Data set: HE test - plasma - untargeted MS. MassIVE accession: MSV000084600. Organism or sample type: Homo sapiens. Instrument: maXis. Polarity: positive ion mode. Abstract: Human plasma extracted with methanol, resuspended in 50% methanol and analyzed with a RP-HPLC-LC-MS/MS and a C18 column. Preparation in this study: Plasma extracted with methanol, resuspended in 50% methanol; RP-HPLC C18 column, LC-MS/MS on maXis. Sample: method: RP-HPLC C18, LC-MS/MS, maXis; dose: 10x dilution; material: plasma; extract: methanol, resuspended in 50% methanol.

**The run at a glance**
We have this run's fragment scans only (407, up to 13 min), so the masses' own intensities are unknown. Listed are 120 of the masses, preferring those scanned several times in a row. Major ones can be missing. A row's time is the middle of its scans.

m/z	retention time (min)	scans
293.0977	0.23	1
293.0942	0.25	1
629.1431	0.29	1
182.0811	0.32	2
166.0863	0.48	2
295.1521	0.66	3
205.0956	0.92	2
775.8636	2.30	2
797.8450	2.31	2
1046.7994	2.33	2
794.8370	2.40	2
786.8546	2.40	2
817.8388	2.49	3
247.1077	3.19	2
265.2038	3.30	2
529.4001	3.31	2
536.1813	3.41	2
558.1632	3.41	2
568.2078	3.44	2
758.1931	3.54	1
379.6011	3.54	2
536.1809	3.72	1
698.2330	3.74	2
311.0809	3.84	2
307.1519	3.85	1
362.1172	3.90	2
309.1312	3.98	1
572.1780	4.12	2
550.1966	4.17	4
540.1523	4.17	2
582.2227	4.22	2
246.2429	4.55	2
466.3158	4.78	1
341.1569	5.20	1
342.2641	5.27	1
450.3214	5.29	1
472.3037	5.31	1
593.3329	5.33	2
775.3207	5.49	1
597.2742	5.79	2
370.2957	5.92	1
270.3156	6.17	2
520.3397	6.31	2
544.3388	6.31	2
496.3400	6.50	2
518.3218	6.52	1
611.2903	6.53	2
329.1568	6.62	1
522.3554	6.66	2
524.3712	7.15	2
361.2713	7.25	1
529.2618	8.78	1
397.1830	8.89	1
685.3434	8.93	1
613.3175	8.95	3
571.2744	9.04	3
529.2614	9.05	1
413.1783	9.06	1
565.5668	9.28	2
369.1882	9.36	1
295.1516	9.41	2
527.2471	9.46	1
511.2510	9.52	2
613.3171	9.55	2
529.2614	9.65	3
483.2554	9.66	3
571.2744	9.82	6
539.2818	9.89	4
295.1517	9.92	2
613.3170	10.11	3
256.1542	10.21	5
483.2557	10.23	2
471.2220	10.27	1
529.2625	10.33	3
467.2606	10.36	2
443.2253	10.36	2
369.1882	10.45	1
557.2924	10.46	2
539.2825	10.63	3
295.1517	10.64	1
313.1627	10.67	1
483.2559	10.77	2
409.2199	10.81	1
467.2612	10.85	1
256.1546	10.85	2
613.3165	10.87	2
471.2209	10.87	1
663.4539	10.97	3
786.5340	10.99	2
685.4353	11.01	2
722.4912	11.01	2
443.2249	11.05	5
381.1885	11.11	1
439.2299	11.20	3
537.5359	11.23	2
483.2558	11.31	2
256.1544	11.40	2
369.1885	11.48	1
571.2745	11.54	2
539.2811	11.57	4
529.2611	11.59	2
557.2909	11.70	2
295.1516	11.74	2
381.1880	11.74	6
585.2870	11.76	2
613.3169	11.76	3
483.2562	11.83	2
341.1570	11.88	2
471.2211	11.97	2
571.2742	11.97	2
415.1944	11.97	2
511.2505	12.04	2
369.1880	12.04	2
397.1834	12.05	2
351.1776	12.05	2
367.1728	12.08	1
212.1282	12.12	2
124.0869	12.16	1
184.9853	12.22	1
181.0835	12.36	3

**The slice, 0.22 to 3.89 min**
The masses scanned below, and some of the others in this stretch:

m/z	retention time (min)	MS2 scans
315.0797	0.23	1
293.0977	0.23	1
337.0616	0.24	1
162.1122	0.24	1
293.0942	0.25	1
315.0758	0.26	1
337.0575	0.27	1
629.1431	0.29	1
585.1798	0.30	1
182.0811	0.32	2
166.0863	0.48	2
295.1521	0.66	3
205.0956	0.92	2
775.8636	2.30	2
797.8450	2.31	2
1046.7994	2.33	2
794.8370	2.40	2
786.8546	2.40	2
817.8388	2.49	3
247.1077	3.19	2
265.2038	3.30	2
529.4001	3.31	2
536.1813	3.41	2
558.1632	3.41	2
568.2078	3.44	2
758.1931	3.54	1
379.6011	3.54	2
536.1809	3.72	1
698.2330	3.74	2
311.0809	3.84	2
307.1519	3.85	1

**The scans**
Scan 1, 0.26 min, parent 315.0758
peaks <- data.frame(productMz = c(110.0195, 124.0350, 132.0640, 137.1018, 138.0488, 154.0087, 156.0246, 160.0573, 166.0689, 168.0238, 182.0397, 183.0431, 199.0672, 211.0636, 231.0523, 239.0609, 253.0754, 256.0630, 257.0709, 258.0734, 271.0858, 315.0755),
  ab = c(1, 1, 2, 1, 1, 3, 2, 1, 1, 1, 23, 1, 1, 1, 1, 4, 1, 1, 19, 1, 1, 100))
Formula candidates: C11H15N4O5S+ 0.65. If right, neutral C11H14N4O5S, [M+H]+.

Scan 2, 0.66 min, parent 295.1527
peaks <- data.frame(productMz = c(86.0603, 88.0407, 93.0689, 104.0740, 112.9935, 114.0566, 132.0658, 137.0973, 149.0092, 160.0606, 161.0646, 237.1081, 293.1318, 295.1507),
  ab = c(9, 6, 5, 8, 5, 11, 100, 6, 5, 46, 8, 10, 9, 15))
Low-mass fragments fit 132.0658 C5H10NO3+, 86.0603 C4H8NO+.

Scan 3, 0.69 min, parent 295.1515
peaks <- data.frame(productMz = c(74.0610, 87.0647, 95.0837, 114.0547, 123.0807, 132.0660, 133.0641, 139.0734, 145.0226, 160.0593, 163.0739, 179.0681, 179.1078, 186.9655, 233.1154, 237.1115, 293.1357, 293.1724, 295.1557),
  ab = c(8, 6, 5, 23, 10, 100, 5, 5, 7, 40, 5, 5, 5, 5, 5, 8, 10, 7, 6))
Low-mass fragments fit 114.0547 C5H8NO2+.

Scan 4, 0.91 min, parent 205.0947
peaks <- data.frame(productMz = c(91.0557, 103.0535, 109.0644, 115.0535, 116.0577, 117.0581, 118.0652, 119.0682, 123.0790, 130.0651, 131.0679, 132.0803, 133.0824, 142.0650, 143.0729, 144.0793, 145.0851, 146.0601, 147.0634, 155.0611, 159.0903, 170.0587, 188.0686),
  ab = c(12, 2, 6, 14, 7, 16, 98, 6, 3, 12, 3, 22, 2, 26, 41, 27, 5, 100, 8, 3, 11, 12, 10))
Neutral losses: NH3 to 188.0686, CH2O2 to 159.0903. Low-mass fragments fit 109.0644 C7H9O+.

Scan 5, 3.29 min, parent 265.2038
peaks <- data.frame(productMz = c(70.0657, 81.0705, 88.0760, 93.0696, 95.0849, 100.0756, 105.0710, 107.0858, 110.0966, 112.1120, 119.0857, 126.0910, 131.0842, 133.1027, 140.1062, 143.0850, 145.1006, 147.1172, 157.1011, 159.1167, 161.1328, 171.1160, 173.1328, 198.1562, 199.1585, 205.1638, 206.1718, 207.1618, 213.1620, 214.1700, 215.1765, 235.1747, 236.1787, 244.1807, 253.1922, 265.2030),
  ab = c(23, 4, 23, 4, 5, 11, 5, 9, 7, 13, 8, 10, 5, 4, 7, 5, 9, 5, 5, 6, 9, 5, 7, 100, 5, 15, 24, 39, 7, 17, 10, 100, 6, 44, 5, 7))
Low-mass fragments fit 126.0910 C7H12NO+, 112.1120 C7H14N+, 110.0966 C7H12N+, 100.0756 C5H10NO+, 88.0760 C4H10NO+.

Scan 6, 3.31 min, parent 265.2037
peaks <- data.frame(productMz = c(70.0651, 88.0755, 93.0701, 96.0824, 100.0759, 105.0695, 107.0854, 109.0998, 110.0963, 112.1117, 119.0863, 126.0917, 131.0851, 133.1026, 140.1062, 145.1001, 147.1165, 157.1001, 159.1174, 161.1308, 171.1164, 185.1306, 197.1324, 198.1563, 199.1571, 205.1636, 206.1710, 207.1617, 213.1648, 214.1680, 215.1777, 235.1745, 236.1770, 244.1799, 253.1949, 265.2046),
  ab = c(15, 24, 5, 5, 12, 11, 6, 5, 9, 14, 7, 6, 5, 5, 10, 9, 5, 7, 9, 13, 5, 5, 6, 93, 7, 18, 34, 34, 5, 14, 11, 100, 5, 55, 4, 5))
Low-mass fragments fit 126.0917 C7H12NO+, 112.1117 C7H14N+, 110.0963 C7H12N+, 100.0759 C5H10NO+, 88.0755 C4H10NO+, 70.0651 C4H8N+.

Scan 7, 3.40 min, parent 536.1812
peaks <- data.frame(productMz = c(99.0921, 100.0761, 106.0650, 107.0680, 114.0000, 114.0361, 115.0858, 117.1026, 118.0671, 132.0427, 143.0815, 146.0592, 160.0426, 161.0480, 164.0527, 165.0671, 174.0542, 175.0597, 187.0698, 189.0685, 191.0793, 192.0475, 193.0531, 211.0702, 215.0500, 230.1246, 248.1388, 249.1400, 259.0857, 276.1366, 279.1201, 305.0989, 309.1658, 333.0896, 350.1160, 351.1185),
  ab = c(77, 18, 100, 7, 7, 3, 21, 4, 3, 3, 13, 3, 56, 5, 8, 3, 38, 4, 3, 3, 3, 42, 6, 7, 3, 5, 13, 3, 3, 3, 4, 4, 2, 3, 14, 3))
[M+H]+ of C23H29N5O8S; a weak lead is CCN(CCNC(=O)NC(C(=O)NC1C(=O)N2C1SC(C)(C)C2C(=O)O)c1ccccc1)C(=O)C(=O)O or something close to it. (p = 0.54).
Peaks:
  99.0921: C5H11N2+
  100.0761: C5H10NO+
  106.0650: C7H8N+
  114.0000: C4H4NOS+
  115.0858: C5H11N2O+
  143.0815: C6H11N2O2+
  160.0426: C6H10NO2S+
  164.0527: C9H10NS+
  174.0542: C10H8NO2+
  192.0475: C10H10NOS+
  230.1246: C8H16N5O3+
  248.1388: C13H18N3O2+
  305.0989: C20H17OS+
  350.1160: C16H20N3O4S+

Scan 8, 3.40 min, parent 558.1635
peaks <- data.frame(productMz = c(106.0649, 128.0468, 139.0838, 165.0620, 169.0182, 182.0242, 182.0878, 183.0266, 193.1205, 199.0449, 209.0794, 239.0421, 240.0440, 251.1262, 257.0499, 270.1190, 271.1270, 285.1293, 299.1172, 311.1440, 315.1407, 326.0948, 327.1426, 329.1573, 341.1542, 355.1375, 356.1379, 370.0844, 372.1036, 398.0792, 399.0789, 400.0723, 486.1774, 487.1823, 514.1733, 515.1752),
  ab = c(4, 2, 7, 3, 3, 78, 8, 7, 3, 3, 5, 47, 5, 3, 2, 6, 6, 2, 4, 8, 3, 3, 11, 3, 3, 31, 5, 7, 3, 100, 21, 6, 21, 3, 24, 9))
Appears at about the same time as scan 7, and the two masses fit one molecule, C23H29N5O8S, as [M+H]+ there and [M+Na]+ here. [M+Na]+ of C23H29N5O8S; a weak lead is CCN(CCNC(=O)NC(C(=O)NC1C(=O)N2C1SC(C)(C)C2C(=O)O)c1ccccc1)C(=O)C(=O)O or something close to it. (p = 0.50).
Peaks:
  139.0838: C5H12N2NaO+
  399.0789: C17H16N2NaO8+
  486.1774: C21H29N5NaO5S+ (C2O3 lost)
  514.1733: C22H29N5NaO6S+ (CO2 lost)

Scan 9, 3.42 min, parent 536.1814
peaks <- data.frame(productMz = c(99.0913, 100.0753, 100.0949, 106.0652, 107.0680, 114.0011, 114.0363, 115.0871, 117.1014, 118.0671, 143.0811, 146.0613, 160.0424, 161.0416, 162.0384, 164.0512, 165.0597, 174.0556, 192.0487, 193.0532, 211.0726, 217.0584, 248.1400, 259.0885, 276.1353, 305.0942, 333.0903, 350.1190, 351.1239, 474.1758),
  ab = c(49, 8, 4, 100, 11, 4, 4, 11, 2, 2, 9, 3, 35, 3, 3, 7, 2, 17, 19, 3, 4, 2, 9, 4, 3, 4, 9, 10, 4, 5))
[M+H]+ of C23H29N5O8S; a weak lead is CCN(CCNC(=O)NC(C(=O)NC1C(=O)N2C1SC(C)(C)C2C(=O)O)c1ccccc1)C(=O)C(=O)O or something close to it. (p = 0.52).
Peaks:
  99.0913: C5H11N2+
  100.0753: C5H10NO+
  106.0652: C7H8N+
  115.0871: C5H11N2O+
  143.0811: C6H11N2O2+
  160.0424: C6H10NO2S+
  174.0556: C10H8NO2+
  248.1400: C13H18N3O2+
  333.0903: C16H17N2O4S+

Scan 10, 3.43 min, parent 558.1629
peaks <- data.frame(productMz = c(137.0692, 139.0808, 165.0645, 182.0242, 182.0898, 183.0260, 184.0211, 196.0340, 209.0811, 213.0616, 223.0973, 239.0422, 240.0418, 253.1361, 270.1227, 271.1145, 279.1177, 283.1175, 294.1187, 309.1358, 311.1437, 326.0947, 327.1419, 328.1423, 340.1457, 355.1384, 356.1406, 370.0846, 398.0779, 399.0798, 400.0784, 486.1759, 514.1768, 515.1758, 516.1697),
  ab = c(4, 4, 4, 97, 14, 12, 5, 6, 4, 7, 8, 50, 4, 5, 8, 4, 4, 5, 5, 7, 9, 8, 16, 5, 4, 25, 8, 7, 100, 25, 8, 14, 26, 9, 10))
Appears at about the same time as scan 7, and the two masses fit one molecule, C23H29N5O8S, as [M+H]+ there and [M+Na]+ here. [M+Na]+ of C23H29N5O8S; a weak lead is CCN(CCNC(=O)NC(C(=O)NC1C(=O)N2C1SC(C)(C)C2C(=O)O)c1ccccc1)C(=O)C(=O)O or something close to it. (p = 0.50).
Peaks:
  182.0898: C6H13N3NaO2+
  213.0616: C7H9N4O4+
  253.1361: C13H21N2OS+
  283.1175: C14H19O6+
  370.0846: C18H16N3O4S+
  398.0779: C17H17N3NaO5S+

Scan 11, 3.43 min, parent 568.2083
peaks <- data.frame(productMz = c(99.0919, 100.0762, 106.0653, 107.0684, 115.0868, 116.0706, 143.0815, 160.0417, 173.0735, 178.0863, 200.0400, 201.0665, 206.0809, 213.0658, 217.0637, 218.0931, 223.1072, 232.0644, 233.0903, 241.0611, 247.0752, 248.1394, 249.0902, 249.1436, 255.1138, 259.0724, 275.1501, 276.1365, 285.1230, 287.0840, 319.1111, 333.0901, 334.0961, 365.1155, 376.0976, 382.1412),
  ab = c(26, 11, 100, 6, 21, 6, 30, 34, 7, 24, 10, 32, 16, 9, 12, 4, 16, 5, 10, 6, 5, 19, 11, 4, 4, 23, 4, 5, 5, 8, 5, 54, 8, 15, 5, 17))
Ion formula probably C24H34N5O9S+. (p = 0.55).
Peaks:
  99.0919: C5H11N2+
  100.0762: C5H10NO+
  106.0653: C7H8N+
  115.0868: C5H11N2O+
  116.0706: C5H10NO2+
  143.0815: C6H11N2O2+
  160.0417: C6H10NO2S+
  173.0735: C7H13N2OS+
  178.0863: C10H12NO2+
  200.0400: C4H10NO8+
  201.0665: C11H9N2O2+
  206.0809: C11H12NO3+
  223.1072: C11H15N2O3+
  233.0903: C10H11N5O2+•
  241.0611: C13H9N2O3+
  248.1394: C13H18N3O2+
  275.1501: C14H19N4O2+
  319.1111: C16H19N2O3S+
  333.0901: C16H17N2O4S+
  365.1155: C17H21N2O5S+

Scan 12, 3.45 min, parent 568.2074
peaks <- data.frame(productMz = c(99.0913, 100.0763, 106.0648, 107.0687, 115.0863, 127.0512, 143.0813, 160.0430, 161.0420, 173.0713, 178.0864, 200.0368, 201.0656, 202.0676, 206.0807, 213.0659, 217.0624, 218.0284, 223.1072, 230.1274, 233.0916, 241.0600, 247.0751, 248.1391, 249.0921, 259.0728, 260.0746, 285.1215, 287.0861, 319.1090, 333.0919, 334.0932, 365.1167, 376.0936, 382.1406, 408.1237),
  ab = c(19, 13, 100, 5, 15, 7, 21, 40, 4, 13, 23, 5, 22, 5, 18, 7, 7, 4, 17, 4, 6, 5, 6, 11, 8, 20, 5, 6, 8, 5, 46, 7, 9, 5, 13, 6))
Ion formula probably C24H34N5O9S+. (p = 0.55).
Peaks:
  99.0913: C5H11N2+
  100.0763: C5H10NO+
  106.0648: C7H8N+
  115.0863: C5H11N2O+
  143.0813: C6H11N2O2+
  160.0430: C6H10NO2S+
  161.0420: C10H9S+
  173.0713: C10H9N2O+
  178.0864: C10H12NO2+
  200.0368: C8H10NO3S+
  206.0807: C11H12NO3+
  223.1072: C11H15N2O3+
  233.0916: C12H13N2O3+
  248.1391: C13H18N3O2+
  333.0919: C12H17N2O9+
  365.1167: C17H21N2O5S+

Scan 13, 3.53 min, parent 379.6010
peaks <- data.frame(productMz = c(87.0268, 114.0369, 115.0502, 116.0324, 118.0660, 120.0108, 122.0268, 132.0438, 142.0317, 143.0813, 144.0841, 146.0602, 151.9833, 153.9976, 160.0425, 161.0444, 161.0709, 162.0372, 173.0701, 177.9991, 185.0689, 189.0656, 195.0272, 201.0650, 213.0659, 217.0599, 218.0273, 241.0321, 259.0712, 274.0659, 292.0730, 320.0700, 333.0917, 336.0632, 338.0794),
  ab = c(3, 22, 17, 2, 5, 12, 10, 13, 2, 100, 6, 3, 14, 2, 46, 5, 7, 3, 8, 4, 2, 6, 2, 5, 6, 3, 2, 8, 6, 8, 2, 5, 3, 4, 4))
Low-mass fragments fit 143.0813 C6H11N2O2+, 115.0502 C4H7N2O2+.

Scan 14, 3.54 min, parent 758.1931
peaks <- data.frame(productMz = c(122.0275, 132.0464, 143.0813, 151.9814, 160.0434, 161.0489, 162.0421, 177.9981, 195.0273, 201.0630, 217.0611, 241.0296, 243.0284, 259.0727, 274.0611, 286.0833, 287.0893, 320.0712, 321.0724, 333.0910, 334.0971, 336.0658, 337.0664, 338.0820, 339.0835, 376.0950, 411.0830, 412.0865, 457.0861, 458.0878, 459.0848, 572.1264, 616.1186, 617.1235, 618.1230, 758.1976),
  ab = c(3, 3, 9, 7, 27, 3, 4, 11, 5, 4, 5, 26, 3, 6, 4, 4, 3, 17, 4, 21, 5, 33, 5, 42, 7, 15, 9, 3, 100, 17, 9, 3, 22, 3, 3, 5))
Ion formula probably C29H40N7O11S3+. (p = 0.55).
Peaks:
  143.0813: C6H11N2O2+
  160.0434: C6H10NO2S+
  217.0611: C11H9N2O3+
  286.0833: C15H8N7+
  616.1186: C23H30N5O9S3+
  758.1976: C29H40N7O11S3+ precursor

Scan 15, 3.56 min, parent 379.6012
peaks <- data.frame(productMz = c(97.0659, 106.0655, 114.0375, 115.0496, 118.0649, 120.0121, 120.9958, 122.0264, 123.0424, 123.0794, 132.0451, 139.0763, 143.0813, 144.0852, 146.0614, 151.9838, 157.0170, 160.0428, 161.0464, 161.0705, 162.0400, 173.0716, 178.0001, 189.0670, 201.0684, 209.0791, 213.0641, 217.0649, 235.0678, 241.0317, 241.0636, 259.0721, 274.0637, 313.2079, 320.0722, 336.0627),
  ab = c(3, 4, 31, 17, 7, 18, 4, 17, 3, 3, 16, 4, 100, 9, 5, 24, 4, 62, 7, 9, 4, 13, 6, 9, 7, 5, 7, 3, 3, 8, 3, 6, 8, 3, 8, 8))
Low-mass fragments fit 161.0705 C9H9N2O+, 143.0813 C6H11N2O2+, 118.0649 C8H8N+, 115.0496 C4H7N2O2+.

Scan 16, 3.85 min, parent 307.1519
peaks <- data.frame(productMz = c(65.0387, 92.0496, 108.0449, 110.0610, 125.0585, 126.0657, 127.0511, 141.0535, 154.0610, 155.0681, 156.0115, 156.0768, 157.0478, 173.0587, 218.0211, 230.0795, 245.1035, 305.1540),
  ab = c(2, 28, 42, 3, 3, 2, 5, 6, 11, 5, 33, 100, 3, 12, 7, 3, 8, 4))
Low-mass fragments fit 156.0768 C6H10N3O2+, 154.0610 C6H8N3O2+, 92.0496 C6H6N+.

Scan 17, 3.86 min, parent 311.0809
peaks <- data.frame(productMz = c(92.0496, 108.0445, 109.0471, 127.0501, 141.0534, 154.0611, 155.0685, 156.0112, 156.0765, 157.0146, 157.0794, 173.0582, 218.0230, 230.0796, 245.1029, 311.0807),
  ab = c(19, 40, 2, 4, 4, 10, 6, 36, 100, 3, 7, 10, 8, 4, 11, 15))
[M+H]+ of C12H14N4O4S, probably Sulfadimethoxine, COc1cc(NS(=O)(=O)c2ccc(N)cc2)nc(OC)n1. (p = 0.79). Class: Benzene and substituted derivatives.
Ranked candidates for C12H14N4O4S [M+H]+:
  0.79 Sulfadimethoxine, COc1cc(NS(=O)(=O)c2ccc(N)cc2)nc(OC)n1
  0.09 sulphamoprine, COc1cc(OC)nc(NS(=O)(=O)c2ccc(N)cc2)n1
  0.05 Sulfadoxine, COc1ncnc(NS(=O)(=O)c2ccc(N)cc2)c1OC
  0.07 something else
Peaks:
  92.0496: C6H6N+ from *c1ccc(N)cc1
  108.0445: C6H6NO+
  127.0501: C5H7N2O2+
  154.0611: C6H8N3O2+ from *Nc1cc(OC)nc(OC)n1
  156.0112: C6H6NO2S+ from *S(=O)(=O)c1ccc(N)cc1
  156.0765: C6H10N3O2+ from *Nc1cc(OC)nc(OC)n1
  218.0230: C6H8N3O4S+ from *S(=O)(=O)Nc1cc(OC)nc(OC)n1
  245.1029: C12H13N4O2+ (H2O2S lost)
  311.0807: C12H15N4O4S+ precursor

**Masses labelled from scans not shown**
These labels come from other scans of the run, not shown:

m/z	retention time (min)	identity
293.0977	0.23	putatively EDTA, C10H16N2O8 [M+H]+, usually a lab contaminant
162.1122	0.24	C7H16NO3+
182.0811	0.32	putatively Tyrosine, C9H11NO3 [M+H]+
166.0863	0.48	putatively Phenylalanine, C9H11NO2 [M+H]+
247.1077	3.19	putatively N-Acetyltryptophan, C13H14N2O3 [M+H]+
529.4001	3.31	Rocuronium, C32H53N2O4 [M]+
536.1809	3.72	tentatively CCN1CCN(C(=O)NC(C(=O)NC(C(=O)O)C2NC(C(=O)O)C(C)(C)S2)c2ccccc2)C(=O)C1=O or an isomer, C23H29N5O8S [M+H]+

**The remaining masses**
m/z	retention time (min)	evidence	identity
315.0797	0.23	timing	probably [M+Na]+ of the molecule that gives 293.0977 (putatively EDTA), usually a lab contaminant
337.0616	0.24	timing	probably [M+2Na-H]+ of the molecule that gives 293.0977 (putatively EDTA), usually a lab contaminant
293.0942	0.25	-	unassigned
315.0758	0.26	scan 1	unassigned
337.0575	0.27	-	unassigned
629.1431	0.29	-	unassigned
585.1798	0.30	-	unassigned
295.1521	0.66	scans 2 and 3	unassigned
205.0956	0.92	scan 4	unassigned
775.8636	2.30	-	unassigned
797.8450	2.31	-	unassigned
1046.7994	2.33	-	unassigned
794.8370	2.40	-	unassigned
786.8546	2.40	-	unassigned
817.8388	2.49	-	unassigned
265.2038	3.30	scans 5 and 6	unassigned
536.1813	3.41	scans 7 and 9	tentatively CCN(CCNC(=O)NC(C(=O)NC1C(=O)N2C1SC(C)(C)C2C(=O)O)c1ccccc1)C(=O)C(=O)O or an isomer, C23H29N5O8S [M+H]+
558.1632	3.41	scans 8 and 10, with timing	probably [M+Na]+ of the molecule that gives 536.1813 (C23H29N5O8S)
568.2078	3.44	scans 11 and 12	tentatively C24H34N5O9S+
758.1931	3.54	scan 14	tentatively C29H40N7O11S3+
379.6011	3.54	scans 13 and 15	unassigned
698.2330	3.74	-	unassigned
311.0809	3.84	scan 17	likely Sulfadimethoxine, C12H14N4O4S [M+H]+, often an added standard
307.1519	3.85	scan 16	unassigned

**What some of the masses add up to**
- At 0.23 min, 3 masses probably come from one molecule, putatively EDTA (C10H16N2O8), usually a lab contaminant: 293.0977 [M+H]+, 315.0797 [M+Na]+ and 337.0616 [M+2Na-H]+.
- At 3.41 min, 2 masses probably come from one molecule, tentatively CCN(CCNC(=O)NC(C(=O)NC1C(=O)N2C1SC(C)(C)C2C(=O)O)c1ccccc1)C(=O)C(=O)O or an isomer (C23H29N5O8S): 536.1813 [M+H]+ and 558.1632 [M+Na]+.